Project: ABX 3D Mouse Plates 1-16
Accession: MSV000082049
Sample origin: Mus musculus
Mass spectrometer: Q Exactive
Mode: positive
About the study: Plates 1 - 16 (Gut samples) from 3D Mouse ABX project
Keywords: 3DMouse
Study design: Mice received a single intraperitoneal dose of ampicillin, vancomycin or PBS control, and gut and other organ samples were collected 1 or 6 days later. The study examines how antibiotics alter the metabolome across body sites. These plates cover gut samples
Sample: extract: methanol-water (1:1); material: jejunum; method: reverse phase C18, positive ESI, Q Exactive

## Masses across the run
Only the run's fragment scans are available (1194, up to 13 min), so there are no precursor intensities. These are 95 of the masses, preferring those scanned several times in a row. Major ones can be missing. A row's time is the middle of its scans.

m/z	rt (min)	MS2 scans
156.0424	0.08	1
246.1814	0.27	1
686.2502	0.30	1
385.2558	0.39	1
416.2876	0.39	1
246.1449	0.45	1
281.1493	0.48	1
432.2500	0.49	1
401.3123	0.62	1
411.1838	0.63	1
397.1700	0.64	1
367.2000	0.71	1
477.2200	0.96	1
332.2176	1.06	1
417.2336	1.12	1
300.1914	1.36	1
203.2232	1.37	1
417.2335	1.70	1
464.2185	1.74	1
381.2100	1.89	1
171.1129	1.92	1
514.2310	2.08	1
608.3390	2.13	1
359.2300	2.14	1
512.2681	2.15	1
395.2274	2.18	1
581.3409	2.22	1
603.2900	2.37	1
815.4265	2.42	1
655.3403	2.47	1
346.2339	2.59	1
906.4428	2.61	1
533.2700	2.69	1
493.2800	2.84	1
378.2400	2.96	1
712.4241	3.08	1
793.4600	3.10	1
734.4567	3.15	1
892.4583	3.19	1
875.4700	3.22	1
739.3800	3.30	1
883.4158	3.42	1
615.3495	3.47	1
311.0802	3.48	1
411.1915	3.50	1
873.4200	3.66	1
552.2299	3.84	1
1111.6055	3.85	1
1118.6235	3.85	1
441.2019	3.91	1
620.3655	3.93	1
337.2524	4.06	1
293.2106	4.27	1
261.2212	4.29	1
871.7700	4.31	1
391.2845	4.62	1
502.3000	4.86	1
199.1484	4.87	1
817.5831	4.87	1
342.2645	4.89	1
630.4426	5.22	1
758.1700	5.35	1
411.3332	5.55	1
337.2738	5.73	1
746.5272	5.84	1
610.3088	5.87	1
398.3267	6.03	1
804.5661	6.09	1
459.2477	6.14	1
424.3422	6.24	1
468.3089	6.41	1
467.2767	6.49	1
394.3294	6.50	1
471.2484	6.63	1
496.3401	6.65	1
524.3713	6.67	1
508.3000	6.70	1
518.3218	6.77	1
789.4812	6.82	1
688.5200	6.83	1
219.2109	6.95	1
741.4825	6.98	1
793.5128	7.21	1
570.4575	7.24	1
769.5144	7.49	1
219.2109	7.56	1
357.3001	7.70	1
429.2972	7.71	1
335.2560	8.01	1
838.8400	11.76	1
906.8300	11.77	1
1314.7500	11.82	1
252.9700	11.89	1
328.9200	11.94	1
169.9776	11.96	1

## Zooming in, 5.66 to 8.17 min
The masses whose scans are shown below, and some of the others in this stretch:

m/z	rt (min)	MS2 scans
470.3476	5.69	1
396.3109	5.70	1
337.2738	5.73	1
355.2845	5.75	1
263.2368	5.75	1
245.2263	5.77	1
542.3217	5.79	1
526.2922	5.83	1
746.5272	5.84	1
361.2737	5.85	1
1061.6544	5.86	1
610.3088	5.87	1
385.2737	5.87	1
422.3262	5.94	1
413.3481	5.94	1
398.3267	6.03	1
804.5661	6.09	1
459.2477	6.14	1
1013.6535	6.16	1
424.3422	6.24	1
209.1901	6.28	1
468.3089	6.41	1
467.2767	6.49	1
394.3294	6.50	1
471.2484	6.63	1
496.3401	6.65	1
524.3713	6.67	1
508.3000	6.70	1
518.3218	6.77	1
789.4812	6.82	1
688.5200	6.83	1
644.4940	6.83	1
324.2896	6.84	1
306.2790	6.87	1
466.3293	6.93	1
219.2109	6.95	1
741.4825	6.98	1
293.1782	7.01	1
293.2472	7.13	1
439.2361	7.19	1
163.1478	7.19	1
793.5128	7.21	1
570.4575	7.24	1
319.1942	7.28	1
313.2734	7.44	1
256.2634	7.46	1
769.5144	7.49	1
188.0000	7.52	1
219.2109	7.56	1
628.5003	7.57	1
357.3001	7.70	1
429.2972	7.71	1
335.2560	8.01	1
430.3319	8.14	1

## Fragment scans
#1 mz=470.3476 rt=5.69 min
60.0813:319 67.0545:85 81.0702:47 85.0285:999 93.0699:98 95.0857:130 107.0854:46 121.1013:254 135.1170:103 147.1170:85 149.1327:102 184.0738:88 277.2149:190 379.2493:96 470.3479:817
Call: Fragments are those of a acylcarnitine. Mass fits CAR 19:2;O2, C26H47NO6, as [M+H]+. Only the carbons, unsaturation and extra oxygens of the chain are known.
Peak formulas, by exact mass: 470.3479 C26H48NO6+ (precursor); 149.1327 C11H17+; 147.1170 C11H15+; 135.1170 C10H15+; 121.1013 C9H13+; 107.0854 C8H11+; 95.0857 C7H11+; 93.0699 C7H9+; 85.0285 C4H5O2+; 81.0702 C6H9+; 67.0545 C5H7+; 60.0813 C3H10N+

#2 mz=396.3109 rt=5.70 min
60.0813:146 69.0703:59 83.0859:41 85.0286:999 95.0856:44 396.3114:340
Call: The ion is C23H42NO4+. Likely class: Fatty Acyls.
Peak formulas, by exact mass: 396.3114 C23H42NO4+ (precursor); 95.0856 C7H11+; 85.0286 C4H5O2+; 83.0859 C6H11+; 69.0703 C5H9+; 60.0813 C3H10N+

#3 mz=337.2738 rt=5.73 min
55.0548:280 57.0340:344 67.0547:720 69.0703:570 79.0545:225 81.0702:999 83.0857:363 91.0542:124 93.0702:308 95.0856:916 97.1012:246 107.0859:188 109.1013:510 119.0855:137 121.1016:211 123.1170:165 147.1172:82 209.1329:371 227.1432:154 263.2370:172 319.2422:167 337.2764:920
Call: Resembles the [M+H-H2O]+ spectrum of MG 18:1 (m/z 339.2894); the precursor differs by -H2. Ion formula C21H37O3+. Treat the relationship as a lead only.
Peak formulas, by exact mass: 337.2764 C21H37O3+ (precursor); 263.2370 C18H31O+ loss of C3H6O2; 147.1172 C11H15+; 123.1170 C9H15+; 121.1016 C9H13+; 119.0855 C9H11+; 109.1013 C8H13+; 107.0859 C8H11+; 97.1012 C7H13+; 95.0856 C7H11+; 93.0702 C7H9+; 91.0542 C7H7+; 83.0857 C6H11+; 81.0702 C6H9+; 79.0545 C6H7+; 69.0703 C5H9+; 67.0547 C5H7+; 57.0340 C3H5O+; 55.0548 C4H7+

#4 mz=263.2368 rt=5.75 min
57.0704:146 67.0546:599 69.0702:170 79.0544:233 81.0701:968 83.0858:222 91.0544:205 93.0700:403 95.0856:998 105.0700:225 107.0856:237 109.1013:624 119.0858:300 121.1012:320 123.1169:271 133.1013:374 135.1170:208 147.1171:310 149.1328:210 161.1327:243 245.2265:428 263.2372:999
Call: The ion is C18H31O+. Likely class: Fatty Acyls.
Peak formulas, by exact mass: 263.2372 C18H31O+ (precursor); 245.2265 C18H29+ loss of H2O; 161.1327 C12H17+; 149.1328 C11H17+; 147.1171 C11H15+; 135.1170 C10H15+; 133.1013 C10H13+; 123.1169 C9H15+; 121.1012 C9H13+; 119.0858 C9H11+; 109.1013 C8H13+; 107.0856 C8H11+; 105.0700 C8H9+; 95.0856 C7H11+; 93.0700 C7H9+; 91.0544 C7H7+; 83.0858 C6H11+; 81.0701 C6H9+; 79.0544 C6H7+; 69.0702 C5H9+; 67.0546 C5H7+; 57.0704 C4H9+

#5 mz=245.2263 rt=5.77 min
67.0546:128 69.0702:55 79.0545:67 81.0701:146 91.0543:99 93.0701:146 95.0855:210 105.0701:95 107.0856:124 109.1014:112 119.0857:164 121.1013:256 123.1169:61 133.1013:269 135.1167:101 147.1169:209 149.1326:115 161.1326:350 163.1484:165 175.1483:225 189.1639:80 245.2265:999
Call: The ion is C18H29+.
Peak formulas, by exact mass: 245.2265 C18H29+ (precursor); 189.1639 C14H21+ loss of C4H8; 175.1483 C13H19+ loss of C5H10; 163.1484 C12H19+ loss of C6H10; 161.1326 C12H17+ loss of C6H12; 149.1326 C11H17+ loss of C7H12; 147.1169 C11H15+ loss of C7H14; 135.1167 C10H15+; 133.1013 C10H13+; 123.1169 C9H15+; 121.1013 C9H13+; 119.0857 C9H11+; 109.1014 C8H13+; 107.0856 C8H11+; 105.0701 C8H9+; 95.0855 C7H11+; 93.0701 C7H9+; 91.0543 C7H7+; 81.0701 C6H9+; 79.0545 C6H7+; 69.0702 C5H9+; 67.0546 C5H7+

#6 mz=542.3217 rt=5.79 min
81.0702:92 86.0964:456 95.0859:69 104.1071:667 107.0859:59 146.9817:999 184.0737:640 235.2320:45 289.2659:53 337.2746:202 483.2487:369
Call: Likely formula C26H50NO7P ([M+Na]+, ion C26H50NNaO7P+). Likely class: Glycerophospholipids.
Peak formulas, by exact mass: 483.2487 C23H41NaO7P+ loss of C3H9N; 337.2746 C21H37O3+; 146.9817 C2H5NaO4P+; 107.0859 C8H11+; 104.1071 C5H14NO+; 95.0859 C7H11+; 86.0964 C5H12N+; 81.0702 C6H9+

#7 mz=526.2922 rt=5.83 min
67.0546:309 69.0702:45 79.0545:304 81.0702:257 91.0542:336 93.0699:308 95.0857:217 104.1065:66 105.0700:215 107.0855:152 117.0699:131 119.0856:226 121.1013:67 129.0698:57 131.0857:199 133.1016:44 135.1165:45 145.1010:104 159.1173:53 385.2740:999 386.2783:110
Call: Fragments are those of a lysophosphatidylethanolamine. Mass fits LPE 22:6, C27H44NO7P, as [M+H]+.
Peak formulas, by exact mass: 385.2740 C25H37O3+; 159.1173 C12H15+; 145.1010 C11H13+; 135.1165 C10H15+; 133.1016 C10H13+; 131.0857 C10H11+; 129.0698 C10H9+; 121.1013 C9H13+; 119.0856 C9H11+; 117.0699 C9H9+; 107.0855 C8H11+; 105.0700 C8H9+; 95.0857 C7H11+; 93.0699 C7H9+; 91.0542 C7H7+; 81.0702 C6H9+; 79.0545 C6H7+; 69.0702 C5H9+; 67.0546 C5H7+

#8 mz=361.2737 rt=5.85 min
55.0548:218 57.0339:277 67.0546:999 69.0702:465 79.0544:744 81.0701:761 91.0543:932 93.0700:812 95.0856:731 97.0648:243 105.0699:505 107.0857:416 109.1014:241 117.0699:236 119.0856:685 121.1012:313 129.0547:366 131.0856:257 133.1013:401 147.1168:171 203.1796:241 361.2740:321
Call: The ion is C23H37O3+.
Peak formulas, by exact mass: 361.2740 C23H37O3+ (precursor); 203.1796 C15H23+; 147.1168 C11H15+; 133.1013 C10H13+; 131.0856 C10H11+; 129.0547 C6H9O3+; 121.1012 C9H13+; 119.0856 C9H11+; 117.0699 C9H9+; 109.1014 C8H13+; 107.0857 C8H11+; 105.0699 C8H9+; 97.0648 C6H9O+; 95.0856 C7H11+; 93.0700 C7H9+; 91.0543 C7H7+; 81.0701 C6H9+; 79.0544 C6H7+; 69.0702 C5H9+; 67.0546 C5H7+; 57.0339 C3H5O+; 55.0548 C4H7+

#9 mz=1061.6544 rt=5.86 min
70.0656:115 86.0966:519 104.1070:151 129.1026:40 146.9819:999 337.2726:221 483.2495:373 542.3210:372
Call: Appears at about the same time as scan 6, and together they fit one molecule, C26H50NO7P, as [M+Na]+ there and [2M+Na]+ here. That would make the ion C52H100N2NaO14P2+.
Peak formulas, by exact mass: 337.2726 C19H38NaO3+; 146.9819 C2H5NaO4P+; 104.1070 C5H14NO+; 86.0966 C5H12N+; 70.0656 C4H8N+

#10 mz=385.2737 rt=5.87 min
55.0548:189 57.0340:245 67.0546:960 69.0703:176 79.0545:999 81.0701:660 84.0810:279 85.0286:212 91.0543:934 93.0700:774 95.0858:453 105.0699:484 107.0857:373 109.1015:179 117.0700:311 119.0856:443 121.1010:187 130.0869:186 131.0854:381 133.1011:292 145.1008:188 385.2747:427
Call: Formula only (level 4): ion C25H37O3+; adduct uncertain.
Peak formulas, by exact mass: 385.2747 C25H37O3+ (precursor); 145.1008 C11H13+; 133.1011 C10H13+; 131.0854 C10H11+; 121.1010 C9H13+; 119.0856 C9H11+; 117.0700 C9H9+; 109.1015 C8H13+; 107.0857 C8H11+; 105.0699 C8H9+; 95.0858 C7H11+; 93.0700 C7H9+; 91.0543 C7H7+; 85.0286 C4H5O2+; 81.0701 C6H9+; 79.0545 C6H7+; 69.0703 C5H9+; 67.0546 C5H7+; 57.0340 C3H5O+; 55.0548 C4H7+

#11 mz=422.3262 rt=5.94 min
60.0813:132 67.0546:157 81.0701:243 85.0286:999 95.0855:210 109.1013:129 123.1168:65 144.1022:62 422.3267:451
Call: The ion is C25H44NO4+. Likely class: Fatty Acyls.
Peak formulas, by exact mass: 422.3267 C25H44NO4+ (precursor); 144.1022 C7H14NO2+; 123.1168 C9H15+; 109.1013 C8H13+; 95.0855 C7H11+; 85.0286 C4H5O2+; 81.0701 C6H9+; 67.0546 C5H7+; 60.0813 C3H10N+

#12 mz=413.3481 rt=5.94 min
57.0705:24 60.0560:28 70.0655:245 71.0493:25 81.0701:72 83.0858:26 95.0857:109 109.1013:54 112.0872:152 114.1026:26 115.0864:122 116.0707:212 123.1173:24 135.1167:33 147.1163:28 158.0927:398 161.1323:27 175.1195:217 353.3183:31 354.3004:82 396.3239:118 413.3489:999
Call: Level 2: C16:0 N-Acyl Arginine | C22H44N4O3 | [M+H]+ | CCCCCCCCCCCCCCCC(=O)NC(CCCNC(=N)N)C(=O)O Chain isomers are possible.
Peak formulas, by exact mass: 413.3489 C22H45N4O3+ (precursor); 396.3239 C22H42N3O3+ loss of NH3; 354.3004 C21H40NO3+ loss of CH5N3; 175.1195 C6H15N4O2+; 158.0927 C6H12N3O2+; 123.1173 C9H15+; 116.0707 C5H10NO2+; 115.0864 C5H11N2O+; 114.1026 C5H12N3+; 112.0872 C5H10N3+; 109.1013 C8H13+; 95.0857 C7H11+; 83.0858 C6H11+; 81.0701 C6H9+; 71.0493 C4H7O+; 70.0655 C4H8N+; 57.0705 C4H9+

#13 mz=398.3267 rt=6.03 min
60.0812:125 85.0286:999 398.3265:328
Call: The ion is C23H44NO4+. Likely class: Fatty Acyls.
Peak formulas, by exact mass: 398.3265 C23H44NO4+ (precursor); 85.0286 C4H5O2+; 60.0812 C3H10N+

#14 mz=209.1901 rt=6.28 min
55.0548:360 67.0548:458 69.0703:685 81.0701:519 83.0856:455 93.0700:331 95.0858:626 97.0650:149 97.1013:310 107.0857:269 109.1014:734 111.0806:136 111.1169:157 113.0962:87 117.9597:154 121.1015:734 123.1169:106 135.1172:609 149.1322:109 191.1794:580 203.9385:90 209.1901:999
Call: The ion is C14H25O+. Likely class: Fatty Acyls.
Peak formulas, by exact mass: 209.1901 C14H25O+ (precursor); 191.1794 C14H23+ loss of H2O; 149.1322 C11H17+ loss of C3H8O; 135.1172 C10H15+ loss of C4H10O; 123.1169 C9H15+ loss of C5H10O; 121.1015 C9H13+ loss of C5H12O; 113.0962 C7H13O+ loss of C7H12; 111.1169 C8H15+ loss of C6H10O; 111.0806 C7H11O+ loss of C7H14; 109.1014 C8H13+; 107.0857 C8H11+; 97.1013 C7H13+; 97.0650 C6H9O+; 95.0858 C7H11+; 93.0700 C7H9+; 83.0856 C6H11+; 81.0701 C6H9+; 69.0703 C5H9+; 67.0548 C5H7+; 55.0548 C4H7+

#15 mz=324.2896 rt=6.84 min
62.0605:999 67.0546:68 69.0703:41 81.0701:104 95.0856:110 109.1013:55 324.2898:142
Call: Lipid NAE 18:2 (C20H37NO2, [M+H]+); chains and positions are not fixed.
Peak formulas, by exact mass: 324.2898 C20H38NO2+ (precursor); 109.1013 C8H13+; 95.0856 C7H11+; 81.0701 C6H9+; 69.0703 C5H9+; 67.0546 C5H7+; 62.0605 C2H8NO+

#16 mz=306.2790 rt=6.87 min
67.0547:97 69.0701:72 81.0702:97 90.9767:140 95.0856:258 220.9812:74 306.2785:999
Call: Appears at about the same time as scan 15, and together they fit one molecule, C20H37NO2, as [M+H]+ there and [M+H-H2O]+ here. So this ion is probably C20H36NO+.
Peak formulas, by exact mass: 306.2785 C20H36NO+ (precursor); 95.0856 C7H11+; 81.0702 C6H9+; 69.0701 C5H9+; 67.0547 C5H7+

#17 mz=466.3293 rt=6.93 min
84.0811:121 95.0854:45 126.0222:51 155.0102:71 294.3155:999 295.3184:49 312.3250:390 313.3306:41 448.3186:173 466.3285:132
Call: Likely formula C23H48NO6P ([M+H]+, ion C23H49NO6P+). Likely class: Glycerophospholipids.
Peak formulas, by exact mass: 466.3285 C23H49NO6P+ (precursor); 448.3186 C23H47NO5P+ loss of H2O; 294.3155 C20H40N+; 155.0102 C3H8O5P+; 95.0854 C7H11+; 84.0811 C5H10N+
Structure candidates for C23H48NO6P [M+H]+, most likely first: CCCCCCCCC=CCCCCCCCCNCCOP(=O)(O)OCC(O)CO (in silico) (15%); not listed (85%)

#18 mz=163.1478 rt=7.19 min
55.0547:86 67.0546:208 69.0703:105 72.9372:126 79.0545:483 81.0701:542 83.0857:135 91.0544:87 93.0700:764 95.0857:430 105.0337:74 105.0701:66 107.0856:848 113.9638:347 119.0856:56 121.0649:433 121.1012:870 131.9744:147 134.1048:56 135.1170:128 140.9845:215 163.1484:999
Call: The ion is C12H19+.
Peak formulas, by exact mass: 163.1484 C12H19+ (precursor); 135.1170 C10H15+ loss of C2H4; 121.1012 C9H13+ loss of C3H6; 119.0856 C9H11+ loss of C3H8; 107.0856 C8H11+ loss of C4H8; 105.0701 C8H9+ loss of C4H10; 95.0857 C7H11+ loss of C5H8; 93.0700 C7H9+ loss of C5H10; 91.0544 C7H7+ loss of C5H12; 83.0857 C6H11+ loss of C6H8; 81.0701 C6H9+ loss of C6H10; 79.0545 C6H7+ loss of C6H12; 69.0703 C5H9+ loss of C7H10; 67.0546 C5H7+ loss of C7H12; 55.0547 C4H7+

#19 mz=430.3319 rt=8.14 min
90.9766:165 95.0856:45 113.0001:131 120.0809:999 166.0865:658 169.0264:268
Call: Likely formula C27H43NO3 ([M+H]+, ion C27H44NO3+). Likely class: Carboxylic acids and derivatives.
Peak formulas, by exact mass: 166.0865 C9H12NO2+; 120.0809 C8H10N+; 95.0856 C7H11+

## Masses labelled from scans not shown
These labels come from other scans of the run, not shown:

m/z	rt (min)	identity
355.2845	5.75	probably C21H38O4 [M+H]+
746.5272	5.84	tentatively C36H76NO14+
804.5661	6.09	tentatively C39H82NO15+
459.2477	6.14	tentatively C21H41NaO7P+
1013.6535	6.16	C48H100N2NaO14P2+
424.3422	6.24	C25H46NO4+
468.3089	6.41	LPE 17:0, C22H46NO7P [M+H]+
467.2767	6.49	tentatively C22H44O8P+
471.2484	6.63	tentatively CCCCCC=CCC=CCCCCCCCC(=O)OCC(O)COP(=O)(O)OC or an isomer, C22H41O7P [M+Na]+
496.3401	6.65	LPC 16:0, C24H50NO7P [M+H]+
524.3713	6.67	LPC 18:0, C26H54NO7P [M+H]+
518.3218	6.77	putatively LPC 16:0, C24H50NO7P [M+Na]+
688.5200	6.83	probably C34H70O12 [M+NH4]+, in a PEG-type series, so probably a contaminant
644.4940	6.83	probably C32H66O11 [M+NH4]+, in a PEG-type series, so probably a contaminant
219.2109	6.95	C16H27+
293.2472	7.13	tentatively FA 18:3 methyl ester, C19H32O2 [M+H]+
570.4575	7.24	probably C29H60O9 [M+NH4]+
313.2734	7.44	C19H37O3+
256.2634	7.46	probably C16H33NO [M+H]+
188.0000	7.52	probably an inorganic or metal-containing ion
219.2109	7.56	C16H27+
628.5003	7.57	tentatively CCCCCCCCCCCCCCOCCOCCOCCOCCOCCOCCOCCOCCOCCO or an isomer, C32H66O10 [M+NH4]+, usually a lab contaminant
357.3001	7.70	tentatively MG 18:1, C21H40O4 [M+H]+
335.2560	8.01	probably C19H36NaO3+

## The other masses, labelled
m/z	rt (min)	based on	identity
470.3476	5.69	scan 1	CAR 19:2;O2, C26H47NO6 [M+H]+
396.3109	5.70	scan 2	C23H42NO4+
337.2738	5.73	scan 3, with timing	probably [M+H-H2O]+ of the molecule that gives 355.2845 (C21H38O4)
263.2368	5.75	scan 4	C18H31O+
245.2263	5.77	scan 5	C18H29+
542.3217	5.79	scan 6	probably C26H50NO7P [M+Na]+
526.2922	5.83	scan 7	LPE 22:6, C27H44NO7P [M+H]+
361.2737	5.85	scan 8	C23H37O3+
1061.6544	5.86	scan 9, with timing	probably [2M+Na]+ of the molecule that gives 542.3217 (C26H50NO7P)
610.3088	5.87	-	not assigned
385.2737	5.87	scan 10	C25H37O3+
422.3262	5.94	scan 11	C25H44NO4+
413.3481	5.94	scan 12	putatively C16:0 N-Acyl Arginine or an isomer, C22H44N4O3 [M+H]+
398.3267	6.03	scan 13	C23H44NO4+
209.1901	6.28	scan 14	C14H25O+
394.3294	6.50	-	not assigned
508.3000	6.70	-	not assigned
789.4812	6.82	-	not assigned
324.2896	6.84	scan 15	NAE 18:2, C20H37NO2 [M+H]+
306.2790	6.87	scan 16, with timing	probably [M+H-H2O]+ of the molecule that gives 324.2896 (NAE 18:2)
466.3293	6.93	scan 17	probably C23H48NO6P [M+H]+
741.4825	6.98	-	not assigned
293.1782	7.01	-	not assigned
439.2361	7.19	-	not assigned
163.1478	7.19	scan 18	C12H19+
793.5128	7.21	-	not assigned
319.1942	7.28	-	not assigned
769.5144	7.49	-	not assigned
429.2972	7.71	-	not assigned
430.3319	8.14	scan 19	probably C27H43NO3 [M+H]+

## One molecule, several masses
- At 5.75 min, 2 masses probably come from one molecule, C21H38O4: 355.2845 [M+H]+ and 337.2738 [M+H-H2O]+.
- At 5.79 min, 2 masses probably come from one molecule, C26H50NO7P: 542.3217 [M+Na]+ and 1061.6544 [2M+Na]+.
- At 6.84 min, 2 masses probably come from one molecule, NAE 18:2 (C20H37NO2): 324.2896 [M+H]+ and 306.2790 [M+H-H2O]+.